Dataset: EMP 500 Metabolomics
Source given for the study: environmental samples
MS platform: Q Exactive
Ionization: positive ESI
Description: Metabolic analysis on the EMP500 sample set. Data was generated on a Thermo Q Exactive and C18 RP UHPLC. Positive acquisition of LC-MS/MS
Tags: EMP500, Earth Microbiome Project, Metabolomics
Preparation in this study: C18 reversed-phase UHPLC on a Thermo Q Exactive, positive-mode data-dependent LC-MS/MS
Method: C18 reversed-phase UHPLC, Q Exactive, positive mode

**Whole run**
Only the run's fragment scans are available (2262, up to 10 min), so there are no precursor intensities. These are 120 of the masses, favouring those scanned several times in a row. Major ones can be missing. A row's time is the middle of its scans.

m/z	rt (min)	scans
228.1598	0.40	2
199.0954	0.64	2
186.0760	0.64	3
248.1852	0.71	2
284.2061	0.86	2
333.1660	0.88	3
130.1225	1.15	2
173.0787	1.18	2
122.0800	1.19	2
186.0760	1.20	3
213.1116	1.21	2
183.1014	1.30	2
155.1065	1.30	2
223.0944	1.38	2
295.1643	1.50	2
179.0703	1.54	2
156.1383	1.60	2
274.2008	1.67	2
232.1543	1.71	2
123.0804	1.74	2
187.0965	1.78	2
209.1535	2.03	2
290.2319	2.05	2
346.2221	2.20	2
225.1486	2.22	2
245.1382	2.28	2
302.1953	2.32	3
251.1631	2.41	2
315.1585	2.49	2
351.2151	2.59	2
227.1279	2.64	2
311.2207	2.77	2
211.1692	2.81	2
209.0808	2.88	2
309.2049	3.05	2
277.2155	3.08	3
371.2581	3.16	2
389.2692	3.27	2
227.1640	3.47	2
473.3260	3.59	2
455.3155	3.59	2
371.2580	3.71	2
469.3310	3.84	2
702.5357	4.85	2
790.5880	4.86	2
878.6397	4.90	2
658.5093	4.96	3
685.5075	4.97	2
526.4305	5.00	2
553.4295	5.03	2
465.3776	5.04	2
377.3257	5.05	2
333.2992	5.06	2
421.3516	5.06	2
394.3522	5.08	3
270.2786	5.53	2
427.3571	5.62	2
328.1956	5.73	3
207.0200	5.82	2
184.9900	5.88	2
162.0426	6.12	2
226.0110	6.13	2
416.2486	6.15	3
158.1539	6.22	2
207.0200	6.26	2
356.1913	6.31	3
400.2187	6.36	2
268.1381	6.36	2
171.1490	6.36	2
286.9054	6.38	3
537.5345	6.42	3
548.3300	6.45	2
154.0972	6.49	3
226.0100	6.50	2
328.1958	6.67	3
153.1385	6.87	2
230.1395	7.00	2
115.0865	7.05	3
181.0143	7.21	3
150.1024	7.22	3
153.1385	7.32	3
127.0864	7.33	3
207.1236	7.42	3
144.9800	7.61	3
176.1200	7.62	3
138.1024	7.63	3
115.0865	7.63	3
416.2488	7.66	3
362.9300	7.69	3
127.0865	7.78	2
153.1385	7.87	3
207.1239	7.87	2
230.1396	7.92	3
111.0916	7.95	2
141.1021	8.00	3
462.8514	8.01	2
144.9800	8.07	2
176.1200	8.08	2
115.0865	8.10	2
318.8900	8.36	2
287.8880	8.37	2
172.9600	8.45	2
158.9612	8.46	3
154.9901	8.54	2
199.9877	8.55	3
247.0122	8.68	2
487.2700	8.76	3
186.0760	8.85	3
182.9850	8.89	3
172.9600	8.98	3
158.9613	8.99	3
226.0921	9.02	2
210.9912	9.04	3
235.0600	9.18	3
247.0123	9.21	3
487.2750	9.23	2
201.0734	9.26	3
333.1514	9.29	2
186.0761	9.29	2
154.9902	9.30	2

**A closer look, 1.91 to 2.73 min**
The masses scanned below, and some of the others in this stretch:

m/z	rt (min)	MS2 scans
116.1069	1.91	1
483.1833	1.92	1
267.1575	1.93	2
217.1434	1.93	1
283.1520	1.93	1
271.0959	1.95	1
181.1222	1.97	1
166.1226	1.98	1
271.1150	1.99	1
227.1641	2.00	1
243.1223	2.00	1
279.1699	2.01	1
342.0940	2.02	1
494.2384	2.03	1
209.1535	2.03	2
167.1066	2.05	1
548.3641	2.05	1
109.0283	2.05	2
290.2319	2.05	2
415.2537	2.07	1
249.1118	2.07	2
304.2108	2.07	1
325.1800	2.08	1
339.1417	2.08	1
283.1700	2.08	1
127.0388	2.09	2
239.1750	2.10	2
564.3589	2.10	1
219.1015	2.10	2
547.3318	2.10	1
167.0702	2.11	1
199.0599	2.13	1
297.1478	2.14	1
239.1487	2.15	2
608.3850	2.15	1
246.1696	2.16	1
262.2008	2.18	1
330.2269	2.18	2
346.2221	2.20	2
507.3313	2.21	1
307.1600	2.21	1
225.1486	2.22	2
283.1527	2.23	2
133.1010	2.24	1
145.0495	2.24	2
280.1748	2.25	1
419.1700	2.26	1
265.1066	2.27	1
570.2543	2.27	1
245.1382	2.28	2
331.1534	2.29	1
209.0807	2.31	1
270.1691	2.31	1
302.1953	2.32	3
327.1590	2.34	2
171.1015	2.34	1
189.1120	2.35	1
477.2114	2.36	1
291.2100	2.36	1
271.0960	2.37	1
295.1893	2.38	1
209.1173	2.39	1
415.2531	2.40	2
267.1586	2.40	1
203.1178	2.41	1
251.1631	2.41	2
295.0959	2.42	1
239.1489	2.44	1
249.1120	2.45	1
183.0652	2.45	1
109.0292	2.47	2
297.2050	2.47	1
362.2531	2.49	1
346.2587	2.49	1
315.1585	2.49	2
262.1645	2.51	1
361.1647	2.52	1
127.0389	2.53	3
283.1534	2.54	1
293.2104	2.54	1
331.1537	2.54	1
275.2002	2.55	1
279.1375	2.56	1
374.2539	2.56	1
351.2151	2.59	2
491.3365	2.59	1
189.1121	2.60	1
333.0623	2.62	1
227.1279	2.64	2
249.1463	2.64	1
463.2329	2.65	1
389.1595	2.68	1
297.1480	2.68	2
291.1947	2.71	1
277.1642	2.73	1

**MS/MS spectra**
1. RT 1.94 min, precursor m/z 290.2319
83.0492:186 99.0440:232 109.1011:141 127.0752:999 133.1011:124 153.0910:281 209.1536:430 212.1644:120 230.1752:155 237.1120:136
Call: Best ion formula, uncertain: C15H32NO4+.
Fragment ions: 83.0492 = C5H7O+; 99.0440 = C5H7O2+; 109.1011 = C8H13+; 127.0752 = C7H11O2+; 133.1011 = C10H13+; 153.0910 = C9H13O2+; 209.1536 = C13H21O2+; 212.1644 = C12H22NO2+; 230.1752 = C12H24NO3+ (loss of C3H8O)

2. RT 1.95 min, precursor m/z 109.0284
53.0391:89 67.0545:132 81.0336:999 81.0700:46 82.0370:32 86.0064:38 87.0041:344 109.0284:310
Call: Composition C6H5O2+; not identified further.
Fragment ions: 53.0391 = C4H5+ (loss of C2O2); 81.0336 = C5H5O+ (loss of CO); 109.0284 = precursor
Candidates, with the chance of each: 1,4-benzoquinone, O=C1C=CC(=O)C=C1 as [M+H]+ (27%); 5-Hydroxymethyl-2-furancarboxaldehyde, O=Cc1ccc(CO)o1 as [M+H-H2O]+ (10%); 1,2-Benzoquinone, O=C1C=CC=CC1=O as [M+H]+ (6%); other (57%)

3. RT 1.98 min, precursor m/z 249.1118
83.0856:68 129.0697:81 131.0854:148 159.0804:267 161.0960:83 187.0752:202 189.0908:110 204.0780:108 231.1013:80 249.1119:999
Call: Composition C14H17O4+; not identified further.
Fragment ions: 83.0856 = C6H11+ (loss of C8H6O4); 129.0697 = C10H9+ (loss of C4H8O4); 131.0854 = C10H11+ (loss of C4H6O4); 159.0804 = C11H11O+ (loss of C3H6O3); 161.0960 = C11H13O+ (loss of C3H4O3); 187.0752 = C12H11O2+ (loss of C2H6O2); 189.0908 = C12H13O2+ (loss of C2H4O2); 204.0780 = C12H12O3+•; 231.1013 = C14H15O3+ (loss of H2O); 249.1119 = precursor

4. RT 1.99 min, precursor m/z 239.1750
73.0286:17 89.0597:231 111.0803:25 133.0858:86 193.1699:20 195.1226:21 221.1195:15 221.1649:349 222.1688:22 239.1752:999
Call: Composition C13H23N2O2+; not identified further.
Fragment ions: 73.0286 = C3H5O2+ (loss of C10H18N2); 111.0803 = C7H11O+ (loss of C6H12N2O); 193.1699 = C12H21N2+ (loss of CH2O2); 221.1649 = C13H21N2O+ (loss of H2O); 239.1752 = precursor

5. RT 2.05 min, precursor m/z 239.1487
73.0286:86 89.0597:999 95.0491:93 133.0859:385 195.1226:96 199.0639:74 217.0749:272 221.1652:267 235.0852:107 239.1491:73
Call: [M+H]+ of C10H22O6; best candidate, uncertain: pentaethylene glycol, OCCOCCOCCOCCOCCO.
Fragment ions: 73.0286 = C3H5O2+; 89.0597 = C4H9O2+ (loss of C6H14O4); 95.0491 = C6H7O+; 133.0859 = C6H13O3+ (loss of C4H10O3); 195.1226 = C8H19O5+ (loss of C2H4O); 239.1491 = precursor
Candidates for C10H22O6 [M+H]+, with the chance of each: pentaethylene glycol, OCCOCCOCCOCCOCCO (50%); 4-[2-[2-(2-hydroxyethoxy)ethoxy]ethoxy]butane-1,3-diol, OCCOCCOCCOCC(O)CCO (3%); other (47%)

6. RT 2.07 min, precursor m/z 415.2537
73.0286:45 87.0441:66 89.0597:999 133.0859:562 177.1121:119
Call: Tentative: Nonaethylene glycol (C18H38O10, [M+H]+), OCCOCCOCCOCCOCCOCCOCCOCCOCCO, or a close isomer. Compound class: Organic oxygen compounds > Organooxygen compounds.
Fragment ions: 87.0441 = C4H7O2+; 89.0597 = C4H9O2+; 133.0859 = C6H13O3+; 177.1121 = C8H17O4+

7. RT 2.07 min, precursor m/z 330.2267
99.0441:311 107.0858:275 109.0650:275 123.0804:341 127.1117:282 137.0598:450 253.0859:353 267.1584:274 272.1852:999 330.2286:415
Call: Composition C17H32NO5+; not identified further.
Fragment ions: 99.0441 = C5H7O2+; 107.0858 = C8H11+; 109.0650 = C7H9O+; 123.0804 = C8H11O+; 127.1117 = C8H15O+; 137.0598 = C8H9O2+; 267.1584 = C15H23O4+; 272.1852 = C14H26NO4+ (loss of C3H6O); 330.2286 = precursor

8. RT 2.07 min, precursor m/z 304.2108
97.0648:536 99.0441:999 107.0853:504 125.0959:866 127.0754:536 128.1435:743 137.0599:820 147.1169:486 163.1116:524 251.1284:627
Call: A weak lead: CAR 8:0;O, C15H29NO5, [M+H]+. This scan alone may not settle the call.
Fragment ions: 97.0648 = C6H9O+; 99.0441 = C5H7O2+; 107.0853 = C8H11+; 125.0959 = C8H13O+ (loss of C7H17NO4); 127.0754 = C7H11O2+ (loss of C8H19NO3); 128.1435 = C8H18N+ (loss of C7H12O5); 137.0599 = C8H9O2+; 147.1169 = C11H15+; 163.1116 = C11H15O+

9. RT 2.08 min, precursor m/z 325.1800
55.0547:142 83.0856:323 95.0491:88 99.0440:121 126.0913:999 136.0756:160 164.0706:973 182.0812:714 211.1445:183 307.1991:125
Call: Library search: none. No formula scored well. By mass alone: 136.0756 C8H10NO+, 126.0913 C7H12NO+, 99.0440 C5H7O2+, 95.0491 C6H7O+, 83.0856 C6H11+, 55.0547 C4H7+.

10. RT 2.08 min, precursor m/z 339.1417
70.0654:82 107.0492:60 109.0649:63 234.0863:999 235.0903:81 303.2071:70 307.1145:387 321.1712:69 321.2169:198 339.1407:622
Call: Best ion formula, uncertain: C15H24NaO7+.
Fragment ions: 107.0492 = C7H7O+; 109.0649 = C7H9O+; 234.0863 = C11H15NaO4+•; 307.1145 = C14H20NaO6+ (loss of CH4O); 339.1407 = precursor

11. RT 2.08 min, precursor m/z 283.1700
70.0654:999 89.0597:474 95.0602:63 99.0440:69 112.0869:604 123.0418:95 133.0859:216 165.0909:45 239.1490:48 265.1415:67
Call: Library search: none. No formula scored well. By mass alone: 133.0859 C6H13O3+, 112.0869 C5H10N3+, 99.0440 C5H7O2+, 95.0602 C5H7N2+, 89.0597 C4H9O2+, 70.0654 C4H8N+.

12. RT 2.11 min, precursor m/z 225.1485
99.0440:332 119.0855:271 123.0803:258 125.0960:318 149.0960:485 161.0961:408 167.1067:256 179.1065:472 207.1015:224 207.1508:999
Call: Likely formula C13H20O3 ([M+H]+, ion C13H21O3+).
Fragment ions: 99.0440 = C5H7O2+ (loss of C8H14O); 119.0855 = C9H11+ (loss of C4H10O3); 123.0803 = C8H11O+ (loss of C5H10O2); 125.0960 = C8H13O+ (loss of C5H8O2); 149.0960 = C10H13O+ (loss of C3H8O2); 161.0961 = C11H13O+; 167.1067 = C10H15O2+ (loss of C3H6O); 179.1065 = C11H15O2+ (loss of C2H6O)

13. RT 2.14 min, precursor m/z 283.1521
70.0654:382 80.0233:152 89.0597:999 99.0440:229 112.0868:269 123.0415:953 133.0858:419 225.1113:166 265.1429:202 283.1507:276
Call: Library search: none. No formula scored well. Precursor loses H2O to 265.1429. By mass alone: 133.0858 C6H13O3+, 112.0868 C5H10N3+, 99.0440 C5H7O2+, 89.0597 C4H9O2+, 70.0654 C4H8N+.

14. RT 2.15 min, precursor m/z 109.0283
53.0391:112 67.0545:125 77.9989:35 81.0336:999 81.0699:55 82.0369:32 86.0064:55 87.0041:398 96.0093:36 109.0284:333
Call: Composition C6H5O2+; not identified further.
Fragment ions: 53.0391 = C4H5+ (loss of C2O2); 81.0336 = C5H5O+ (loss of CO); 109.0284 = precursor
Candidates, with the chance of each: 1,4-benzoquinone, O=C1C=CC(=O)C=C1 as [M+H]+ (27%); 5-Hydroxymethyl-2-furancarboxaldehyde, O=Cc1ccc(CO)o1 as [M+H-H2O]+ (10%); 1,2-Benzoquinone, O=C1C=CC=CC1=O as [M+H]+ (6%); other (57%)

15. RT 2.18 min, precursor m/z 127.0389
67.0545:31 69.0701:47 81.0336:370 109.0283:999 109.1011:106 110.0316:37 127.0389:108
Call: Composition C6H7O3+; not identified further.
Fragment ions: 81.0336 = C5H5O+ (loss of CH2O2); 109.0283 = C6H5O2+ (loss of H2O); 127.0389 = precursor

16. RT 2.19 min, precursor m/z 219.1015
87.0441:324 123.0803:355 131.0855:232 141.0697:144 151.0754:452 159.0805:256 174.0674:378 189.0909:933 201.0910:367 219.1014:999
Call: Composition C13H15O3+; not identified further.
Fragment ions: 87.0441 = C4H7O2+ (loss of C9H8O); 123.0803 = C8H11O+ (loss of C5H4O2); 131.0855 = C10H11+ (loss of C3H4O3); 141.0697 = C11H9+ (loss of C2H6O3); 151.0754 = C9H11O2+ (loss of C4H4O); 159.0805 = C11H11O+ (loss of C2H4O2); 174.0674 = C11H10O2+•; 189.0909 = C12H13O2+ (loss of CH2O); 201.0910 = C13H13O2+ (loss of H2O); 219.1014 = precursor

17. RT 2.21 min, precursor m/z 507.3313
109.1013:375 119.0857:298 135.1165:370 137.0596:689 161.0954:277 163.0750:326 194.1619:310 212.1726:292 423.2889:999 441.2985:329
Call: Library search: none. No formula scored well. By mass alone: 135.1165 C10H15+, 119.0857 C9H11+, 109.1013 C8H13+.

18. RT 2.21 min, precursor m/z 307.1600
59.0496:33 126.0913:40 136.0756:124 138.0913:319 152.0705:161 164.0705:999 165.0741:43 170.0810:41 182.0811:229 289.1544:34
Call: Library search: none. No formula scored well. By mass alone: 138.0913 C8H12NO+, 136.0756 C8H10NO+.

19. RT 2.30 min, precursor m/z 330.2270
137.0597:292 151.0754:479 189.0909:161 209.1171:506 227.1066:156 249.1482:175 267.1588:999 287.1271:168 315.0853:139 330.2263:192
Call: Composition C17H32NO5+; not identified further. This scan alone may not settle the call.
Fragment ions: 137.0597 = C8H9O2+; 151.0754 = C9H11O2+; 249.1482 = C15H21O3+; 267.1588 = C15H23O4+; 330.2263 = precursor

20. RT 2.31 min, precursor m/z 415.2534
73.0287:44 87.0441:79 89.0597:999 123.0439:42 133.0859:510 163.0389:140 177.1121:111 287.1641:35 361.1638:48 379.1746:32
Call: [M+H]+ of C18H38O10: Nonaethylene glycol, OCCOCCOCCOCCOCCOCCOCCOCCOCCO, or an isomer much like it. Class: Organooxygen compounds.
Fragment ions: 73.0287 = C3H5O2+; 87.0441 = C4H7O2+; 89.0597 = C4H9O2+; 123.0439 = C7H7O2+; 133.0859 = C6H13O3+; 163.0389 = C9H7O3+; 177.1121 = C8H17O4+
Candidates for C18H38O10 [M+H]+, with the chance of each: Nonaethylene glycol, OCCOCCOCCOCCOCCOCCOCCOCCOCCO (50%); other (50%)

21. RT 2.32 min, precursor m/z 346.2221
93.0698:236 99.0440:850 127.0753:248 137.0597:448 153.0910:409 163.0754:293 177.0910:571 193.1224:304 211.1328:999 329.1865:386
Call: Likely formula C17H28O6 ([M+NH4]+, ion C17H32NO6+).
Fragment ions: 93.0698 = C7H9+; 99.0440 = C5H7O2+; 127.0753 = C7H11O2+; 137.0597 = C8H9O2+; 153.0910 = C9H13O2+ (loss of C8H19NO4); 163.0754 = C10H11O2+; 177.0910 = C11H13O2+; 211.1328 = C12H19O3+ (loss of C5H13NO3)

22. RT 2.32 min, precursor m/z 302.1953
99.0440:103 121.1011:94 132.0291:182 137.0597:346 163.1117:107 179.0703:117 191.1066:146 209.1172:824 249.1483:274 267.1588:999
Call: Likely formula C15H24O5 ([M+NH4]+, ion C15H28NO5+).
Fragment ions: 99.0440 = C5H7O2+; 121.1011 = C9H13+ (loss of C6H15NO5); 137.0597 = C8H9O2+; 163.1117 = C11H15O+; 191.1066 = C12H15O2+; 209.1172 = C12H17O3+; 249.1483 = C15H21O3+ (loss of 2 H2O + NH3); 267.1588 = C15H23O4+ (loss of H2O + NH3)

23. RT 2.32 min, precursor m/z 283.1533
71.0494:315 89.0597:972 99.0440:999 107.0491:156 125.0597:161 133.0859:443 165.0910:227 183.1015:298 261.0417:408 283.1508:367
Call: Likely formula C15H22O5 ([M+H]+, ion C15H23O5+). This scan alone may not settle the call.
Fragment ions: 71.0494 = C4H7O+; 89.0597 = C4H9O2+ (loss of C11H14O3); 99.0440 = C5H7O2+ (loss of C10H16O3); 107.0491 = C7H7O+ (loss of C8H16O4); 125.0597 = C7H9O2+ (loss of C8H14O3); 133.0859 = C6H13O3+ (loss of C9H10O2); 165.0910 = C10H13O2+ (loss of C5H10O3); 183.1015 = C10H15O3+ (loss of C5H8O2); 283.1508 = precursor

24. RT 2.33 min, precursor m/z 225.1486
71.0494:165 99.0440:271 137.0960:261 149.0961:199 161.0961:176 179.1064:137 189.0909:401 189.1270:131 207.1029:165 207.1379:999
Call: Likely formula C13H20O3 ([M+H]+, ion C13H21O3+).
Fragment ions: 71.0494 = C4H7O+ (loss of C9H14O2); 99.0440 = C5H7O2+ (loss of C8H14O); 137.0960 = C9H13O+ (loss of C4H8O2); 149.0961 = C10H13O+ (loss of C3H8O2); 161.0961 = C11H13O+; 179.1064 = C11H15O2+ (loss of C2H6O); 189.1270 = C13H17O+ (loss of 2 H2O); 207.1379 = C13H19O2+ (loss of H2O)

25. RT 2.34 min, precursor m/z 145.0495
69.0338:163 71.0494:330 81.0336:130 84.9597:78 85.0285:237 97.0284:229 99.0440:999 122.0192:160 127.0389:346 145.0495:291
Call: Level 3: related to the [M+H-H2O]+ ion of Monomethyl glutaric acid, COC(=O)CCCC(=O)O, with +O (+15.9949 Da). That gives C6H9O4+. Suggests an extra oxygen (hydroxylated or oxidized form). Treat the relationship as a lead only.
Fragment ions: 69.0338 = C4H5O+ (loss of C2H4O3); 71.0494 = C4H7O+ (loss of C2H2O3); 81.0336 = C5H5O+ (loss of CH2O2 + H2O); 85.0285 = C4H5O2+ (loss of C2H4O2); 97.0284 = C5H5O2+ (loss of CH4O2); 99.0440 = C5H7O2+ (loss of CH2O2); 127.0389 = C6H7O3+ (loss of H2O); 145.0495 = precursor

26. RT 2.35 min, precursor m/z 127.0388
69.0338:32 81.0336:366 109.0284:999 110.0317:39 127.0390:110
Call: Composition C6H7O3+; not identified further.
Fragment ions: 81.0336 = C5H5O+ (loss of CH2O2); 109.0284 = C6H5O2+ (loss of H2O); 127.0390 = precursor

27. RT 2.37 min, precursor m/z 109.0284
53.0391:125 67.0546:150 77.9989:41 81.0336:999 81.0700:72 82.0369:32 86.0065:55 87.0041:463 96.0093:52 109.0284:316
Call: Composition C6H5O2+; not identified further.
Fragment ions: 53.0391 = C4H5+ (loss of C2O2); 81.0336 = C5H5O+ (loss of CO); 109.0284 = precursor
Candidates, with the chance of each: 1,4-benzoquinone, O=C1C=CC(=O)C=C1 as [M+H]+ (27%); 5-Hydroxymethyl-2-furancarboxaldehyde, O=Cc1ccc(CO)o1 as [M+H-H2O]+ (10%); 1,2-Benzoquinone, O=C1C=CC=CC1=O as [M+H]+ (6%); other (57%)

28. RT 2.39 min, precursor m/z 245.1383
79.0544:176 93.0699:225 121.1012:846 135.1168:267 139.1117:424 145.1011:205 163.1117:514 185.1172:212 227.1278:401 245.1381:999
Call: Likely formula C12H20O5 ([M+H]+, ion C12H21O5+).
Fragment ions: 79.0544 = C6H7+ (loss of C6H14O5); 93.0699 = C7H9+ (loss of C5H12O5); 121.1012 = C9H13+ (loss of C3H8O5); 135.1168 = C10H15+ (loss of C2H6O5); 139.1117 = C9H15O+ (loss of C3H6O4); 145.1011 = C11H13+; 163.1117 = C11H15O+; 185.1172 = C10H17O3+ (loss of C2H4O2); 227.1278 = C12H19O4+ (loss of H2O); 245.1381 = precursor
Candidates for C12H20O5 [M+H]+, with the chance of each: Pandangolide 1a, CC1CCCCCC(O)C(=O)C(O)CC(=O)O1 (9%); 6-[5-(carboxymethyl)oxolan-2-yl]hexanoic acid, O=C(O)CCCCCC1CCC(CC(=O)O)O1 (5%); O=C(O)CCCCCCCC1OC(=O)CC1O (3%); other (83%)

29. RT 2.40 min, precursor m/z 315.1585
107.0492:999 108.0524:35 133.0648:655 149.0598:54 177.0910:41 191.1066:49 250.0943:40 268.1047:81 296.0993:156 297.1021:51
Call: Tentative: Platyphyllonol (C19H22O4, [M+H]+), O=C(CCc1ccc(O)cc1)CC(O)CCc1ccc(O)cc1, or a close isomer. (Phenylpropanoids and polyketides / Diarylheptanoids).
Fragment ions: 107.0492 = C7H7O+; 133.0648 = C9H9O+ (loss of C10H14O3)

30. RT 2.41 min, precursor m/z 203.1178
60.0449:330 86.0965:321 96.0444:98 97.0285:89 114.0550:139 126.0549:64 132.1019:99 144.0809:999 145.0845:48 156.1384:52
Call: Likely formula C12H14N2O ([M+H]+, ion C12H15N2O+). Class: Indoles and derivatives.
Fragment ions: 60.0449 = C2H6NO+ (loss of C10H9N); 96.0444 = C5H6NO+ (loss of C7H9N); 144.0809 = C10H10N+ (loss of C2H5NO)
Candidates for C12H14N2O [M+H]+, with the chance of each: N-Acetyltryptamine, CC(=O)NCCc1c[nH]c2ccccc12 (22%); other (78%)

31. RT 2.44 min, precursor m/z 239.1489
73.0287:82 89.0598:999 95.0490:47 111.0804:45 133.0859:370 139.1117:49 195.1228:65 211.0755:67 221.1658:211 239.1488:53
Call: Likely pentaethylene glycol, OCCOCCOCCOCCOCCO (C10H22O6, [M+H]+).
Fragment ions: 73.0287 = C3H5O2+; 89.0598 = C4H9O2+ from *CCOCCO; 95.0490 = C6H7O+; 111.0804 = C7H11O+; 133.0859 = C6H13O3+ from *CCOCCOCCO; 139.1117 = C9H15O+; 195.1228 = C8H19O5+ (loss of C2H4O); 239.1488 = precursor
Candidates for C10H22O6 [M+H]+, with the chance of each: pentaethylene glycol, OCCOCCOCCOCCOCCO (84%); other (16%)

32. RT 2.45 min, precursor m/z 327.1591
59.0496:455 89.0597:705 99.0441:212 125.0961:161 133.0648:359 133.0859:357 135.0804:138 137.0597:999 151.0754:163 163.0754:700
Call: Composition C20H23O4+; not identified further.
Fragment ions: 59.0496 = C3H7O+; 99.0441 = C5H7O2+; 125.0961 = C8H13O+; 133.0648 = C9H9O+ (loss of C11H14O3); 135.0804 = C9H11O+ (loss of C11H12O3); 137.0597 = C8H9O2+ (loss of C12H14O2); 151.0754 = C9H11O2+ (loss of C11H12O2); 163.0754 = C10H11O2+ (loss of C10H12O2)

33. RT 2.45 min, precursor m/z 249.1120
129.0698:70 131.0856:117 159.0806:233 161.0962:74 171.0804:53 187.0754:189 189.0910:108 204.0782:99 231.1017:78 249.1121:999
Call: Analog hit: 1-[3-hydroxy-2-(2-hydroxypropan-2-yl)-2,3-dihydro-1-benzofuran-5-yl]ethanone | CC(=O)c1ccc2c(c1)C(O)C(C(C)(C)O)O2 | [M+H-H2O]+ | delta +30.0106 | +CH2O. Ion formula C14H17O4+. The scaffold is a hypothesis.
Fragment ions: 129.0698 = C10H9+ (loss of C4H8O4); 131.0856 = C10H11+ (loss of C4H6O4); 159.0806 = C11H11O+ (loss of C3H6O3); 161.0962 = C11H13O+ (loss of C3H4O3); 171.0804 = C12H11O+ (loss of C2H6O3); 187.0754 = C12H11O2+ (loss of C2H6O2); 189.0910 = C12H13O2+ (loss of C2H4O2); 204.0782 = C12H12O3+•; 231.1017 = C14H15O3+ (loss of H2O); 249.1121 = precursor

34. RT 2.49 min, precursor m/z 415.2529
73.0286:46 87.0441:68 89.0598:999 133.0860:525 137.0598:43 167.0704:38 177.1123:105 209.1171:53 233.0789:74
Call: [M+H]+ of C18H38O10; best candidate, uncertain: Nonaethylene glycol, OCCOCCOCCOCCOCCOCCOCCOCCOCCO. Class: Organooxygen compounds.
Fragment ions: 73.0286 = C3H5O2+; 87.0441 = C4H7O2+; 89.0598 = C4H9O2+; 133.0860 = C6H13O3+; 137.0598 = C8H9O2+; 177.1123 = C8H17O4+; 209.1171 = C12H17O3+
Candidates for C18H38O10 [M+H]+, with the chance of each: Nonaethylene glycol, OCCOCCOCCOCCOCCOCCOCCOCCOCCO (63%); other (37%)

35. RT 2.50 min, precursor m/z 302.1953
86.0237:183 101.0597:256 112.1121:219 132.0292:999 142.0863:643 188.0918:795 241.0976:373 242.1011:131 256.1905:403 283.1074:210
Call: Likely formula C15H27NO5 ([M+H]+, ion C15H28NO5+). Class: Carboxylic acids and derivatives.
Fragment ions: 86.0237 = C3H4NO2+; 101.0597 = C5H9O2+; 112.1121 = C7H14N+ (loss of C8H14O5); 132.0292 = C4H6NO4+ (loss of C11H22O); 142.0863 = C7H12NO2+ (loss of C8H16O3); 188.0918 = C8H14NO4+ (loss of C7H14O); 256.1905 = C14H26NO3+ (loss of CH2O2)

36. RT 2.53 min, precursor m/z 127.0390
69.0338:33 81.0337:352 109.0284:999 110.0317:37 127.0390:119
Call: Composition C6H7O3+; not identified further.
Fragment ions: 81.0337 = C5H5O+ (loss of CH2O2); 109.0284 = C6H5O2+ (loss of H2O); 127.0390 = precursor

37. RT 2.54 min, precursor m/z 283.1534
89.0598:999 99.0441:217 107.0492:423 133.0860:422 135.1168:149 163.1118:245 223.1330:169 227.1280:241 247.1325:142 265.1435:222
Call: Composition C15H23O5+; not identified further.
Fragment ions: 89.0598 = C4H9O2+ (loss of C11H14O3); 99.0441 = C5H7O2+ (loss of C10H16O3); 107.0492 = C7H7O+ (loss of C8H16O4); 133.0860 = C6H13O3+ (loss of C9H10O2); 135.1168 = C10H15+ (loss of C5H8O5); 163.1118 = C11H15O+ (loss of C4H8O4); 223.1330 = C13H19O3+ (loss of C2H4O2); 227.1280 = C12H19O4+ (loss of C3H4O); 247.1325 = C15H19O3+ (loss of 2 H2O); 265.1435 = C15H21O4+ (loss of H2O)

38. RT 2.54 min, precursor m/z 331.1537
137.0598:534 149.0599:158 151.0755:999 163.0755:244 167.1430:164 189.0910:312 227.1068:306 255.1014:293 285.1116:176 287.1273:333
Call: Composition C19H23O5+; not identified further.
Fragment ions: 137.0598 = C8H9O2+ (loss of C11H14O3); 149.0599 = C9H9O2+ (loss of C10H14O3); 151.0755 = C9H11O2+ (loss of C10H12O3); 163.0755 = C10H11O2+ (loss of C9H12O3); 167.1430 = C11H19O+ (loss of C8H4O4); 189.0910 = C12H13O2+ (loss of C7H10O3); 227.1068 = C15H15O2+ (loss of C4H8O3); 255.1014 = C16H15O3+ (loss of C3H8O2); 285.1116 = C17H17O4+ (loss of C2H6O); 287.1273 = C17H19O4+ (loss of C2H4O)

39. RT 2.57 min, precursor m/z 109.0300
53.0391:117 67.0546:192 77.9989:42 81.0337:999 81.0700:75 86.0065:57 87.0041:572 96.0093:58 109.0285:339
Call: Likely formula C6H4O2 ([M+H]+, ion C6H5O2+).
Fragment ions: 53.0391 = C4H5+ (loss of C2O2); 81.0337 = C5H5O+ (loss of CO); 109.0285 = precursor
Candidates for C6H4O2 [M+H]+, with the chance of each: 1,4-benzoquinone, O=C1C=CC(=O)C=C1 (30%); 1,2-Benzoquinone, O=C1C=CC=CC1=O (7%); 7-oxabicyclo[2.2.1]hepta-3,5-dien-2-one, O=C1C=C2C=CC1O2 (4%); other (59%)

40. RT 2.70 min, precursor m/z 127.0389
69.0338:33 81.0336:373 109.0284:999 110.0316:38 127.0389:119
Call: Composition C6H7O3+; not identified further.
Fragment ions: 81.0336 = C5H5O+ (loss of CH2O2); 109.0284 = C6H5O2+ (loss of H2O); 127.0389 = precursor

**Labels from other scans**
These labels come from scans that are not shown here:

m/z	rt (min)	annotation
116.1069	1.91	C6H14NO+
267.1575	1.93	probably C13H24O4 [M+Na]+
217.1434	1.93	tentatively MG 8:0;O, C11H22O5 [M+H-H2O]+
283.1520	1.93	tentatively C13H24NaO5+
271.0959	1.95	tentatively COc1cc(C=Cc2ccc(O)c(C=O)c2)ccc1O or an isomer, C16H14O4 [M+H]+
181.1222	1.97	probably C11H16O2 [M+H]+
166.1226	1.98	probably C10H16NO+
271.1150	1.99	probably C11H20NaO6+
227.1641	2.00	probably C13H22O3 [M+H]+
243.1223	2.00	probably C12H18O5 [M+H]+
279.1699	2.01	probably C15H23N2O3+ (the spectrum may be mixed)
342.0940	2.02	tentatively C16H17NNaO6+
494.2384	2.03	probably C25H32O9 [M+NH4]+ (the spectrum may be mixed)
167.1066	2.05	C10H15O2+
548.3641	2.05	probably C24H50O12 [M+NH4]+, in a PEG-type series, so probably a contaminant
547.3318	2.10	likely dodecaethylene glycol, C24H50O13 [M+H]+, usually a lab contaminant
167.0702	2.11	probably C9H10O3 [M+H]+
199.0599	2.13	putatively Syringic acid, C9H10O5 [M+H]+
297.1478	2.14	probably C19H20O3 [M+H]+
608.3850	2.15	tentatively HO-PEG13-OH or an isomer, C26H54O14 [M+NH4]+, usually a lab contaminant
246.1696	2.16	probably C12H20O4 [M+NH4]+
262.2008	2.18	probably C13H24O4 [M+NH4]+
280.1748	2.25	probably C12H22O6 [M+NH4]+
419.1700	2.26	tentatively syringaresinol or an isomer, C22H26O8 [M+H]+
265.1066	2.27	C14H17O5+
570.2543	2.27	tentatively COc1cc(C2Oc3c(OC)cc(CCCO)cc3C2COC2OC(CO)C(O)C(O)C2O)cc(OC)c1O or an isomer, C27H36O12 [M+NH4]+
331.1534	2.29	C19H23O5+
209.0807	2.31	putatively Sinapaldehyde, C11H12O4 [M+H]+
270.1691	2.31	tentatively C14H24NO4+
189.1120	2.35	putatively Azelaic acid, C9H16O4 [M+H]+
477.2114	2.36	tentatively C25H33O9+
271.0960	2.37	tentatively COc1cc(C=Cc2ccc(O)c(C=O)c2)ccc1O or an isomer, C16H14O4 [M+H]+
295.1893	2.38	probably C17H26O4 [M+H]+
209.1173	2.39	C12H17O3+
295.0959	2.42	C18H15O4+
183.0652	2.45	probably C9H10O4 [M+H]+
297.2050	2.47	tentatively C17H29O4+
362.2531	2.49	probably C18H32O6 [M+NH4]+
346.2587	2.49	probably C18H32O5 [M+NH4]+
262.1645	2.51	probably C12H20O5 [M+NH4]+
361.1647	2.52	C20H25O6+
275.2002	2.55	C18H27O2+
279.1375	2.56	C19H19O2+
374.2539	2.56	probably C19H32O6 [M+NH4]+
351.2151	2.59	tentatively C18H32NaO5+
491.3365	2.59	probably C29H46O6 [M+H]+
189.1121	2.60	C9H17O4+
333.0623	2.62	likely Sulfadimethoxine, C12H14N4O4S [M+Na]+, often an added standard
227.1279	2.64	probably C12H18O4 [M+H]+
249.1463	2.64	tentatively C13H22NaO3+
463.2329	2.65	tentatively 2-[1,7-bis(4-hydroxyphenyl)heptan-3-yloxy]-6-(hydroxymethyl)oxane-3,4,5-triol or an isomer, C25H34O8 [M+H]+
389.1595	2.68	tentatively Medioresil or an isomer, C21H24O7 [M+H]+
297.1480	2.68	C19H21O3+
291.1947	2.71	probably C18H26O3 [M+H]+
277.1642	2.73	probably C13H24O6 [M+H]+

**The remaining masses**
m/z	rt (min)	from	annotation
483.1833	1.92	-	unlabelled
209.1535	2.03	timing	probably [M+H-H2O]+ of the molecule that gives 227.1641 (C13H22O3)
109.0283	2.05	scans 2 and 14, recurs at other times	C6H5O2+ (perhaps background, or a peak's tail)
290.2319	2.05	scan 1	tentatively C15H32NO4+
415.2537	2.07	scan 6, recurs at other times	tentatively Nonaethylene glycol or an isomer, C18H38O10 [M+H]+, usually a lab contaminant (perhaps background, or a peak's tail)
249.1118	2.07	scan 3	C14H17O4+
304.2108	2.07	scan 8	tentatively CAR 8:0;O, C15H29NO5 [M+H]+
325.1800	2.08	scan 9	unlabelled
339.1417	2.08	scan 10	tentatively C15H24NaO7+
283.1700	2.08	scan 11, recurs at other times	unlabelled (perhaps background, or a peak's tail)
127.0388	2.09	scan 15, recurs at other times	C6H7O3+ (perhaps background, or a peak's tail)
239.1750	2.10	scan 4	C13H23N2O2+
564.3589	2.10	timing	probably [M+NH4]+ of the molecule that gives 547.3318 (likely dodecaethylene glycol), usually a lab contaminant
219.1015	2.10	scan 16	C13H15O3+
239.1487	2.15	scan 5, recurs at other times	tentatively pentaethylene glycol, C10H22O6 [M+H]+, usually a lab contaminant (perhaps background, or a peak's tail)
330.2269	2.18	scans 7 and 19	C17H32NO5+
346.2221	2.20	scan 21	probably C17H28O6 [M+NH4]+
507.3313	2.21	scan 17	unlabelled
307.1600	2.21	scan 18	unlabelled
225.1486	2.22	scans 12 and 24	probably C13H20O3 [M+H]+
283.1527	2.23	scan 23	probably C15H22O5 [M+H]+
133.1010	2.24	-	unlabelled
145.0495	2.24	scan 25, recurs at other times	C6H9O4+ (perhaps background, or a peak's tail)
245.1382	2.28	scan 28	probably C12H20O5 [M+H]+
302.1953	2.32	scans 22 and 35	probably C15H24O5 [M+NH4]+
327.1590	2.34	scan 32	C20H23O4+
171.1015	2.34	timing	probably [M+H-H2O]+ of the molecule that gives 189.1120 (putatively Azelaic acid)
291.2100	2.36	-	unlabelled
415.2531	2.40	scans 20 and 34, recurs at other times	Nonaethylene glycol or an isomer, C18H38O10 [M+H]+, usually a lab contaminant (perhaps background, or a peak's tail)
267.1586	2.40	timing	probably [M+H-H2O]+ of the molecule that gives 302.1953 (C15H24O5)
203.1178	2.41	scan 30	probably C12H14N2O [M+H]+
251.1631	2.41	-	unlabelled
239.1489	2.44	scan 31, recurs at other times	likely pentaethylene glycol, C10H22O6 [M+H]+, usually a lab contaminant (perhaps background, or a peak's tail)
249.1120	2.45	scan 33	C14H17O4+
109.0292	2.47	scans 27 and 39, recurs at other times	probably C6H4O2 [M+H]+ (perhaps background, or a peak's tail)
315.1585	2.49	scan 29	tentatively Platyphyllonol or an isomer, C19H22O4 [M+H]+
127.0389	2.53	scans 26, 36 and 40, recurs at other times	C6H7O3+ (perhaps background, or a peak's tail)
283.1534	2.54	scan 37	C15H23O5+
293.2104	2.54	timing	probably [M+H-2H2O]+ of the molecule that gives 346.2587 (C18H32O5)
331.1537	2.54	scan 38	C19H23O5+

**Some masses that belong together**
- At 2.00 min, 2 masses probably come from one molecule, C13H22O3: 227.1641 [M+H]+ and 209.1535 [M+H-H2O]+.
- At 2.10 min, 2 masses probably come from one molecule, likely dodecaethylene glycol (C24H50O13), usually a lab contaminant: 547.3318 [M+H]+ and 564.3589 [M+NH4]+.
- At 2.32 min, 2 masses probably come from one molecule, C15H24O5: 302.1953 [M+NH4]+ and 267.1586 [M+H-H2O]+.
- At 2.35 min, 2 masses probably come from one molecule, putatively Azelaic acid (C9H16O4): 189.1120 [M+H]+ and 171.1015 [M+H-H2O]+.
- At 2.49 min, 2 masses probably come from one molecule, C18H32O5: 346.2587 [M+NH4]+ and 293.2104 [M+H-2H2O]+.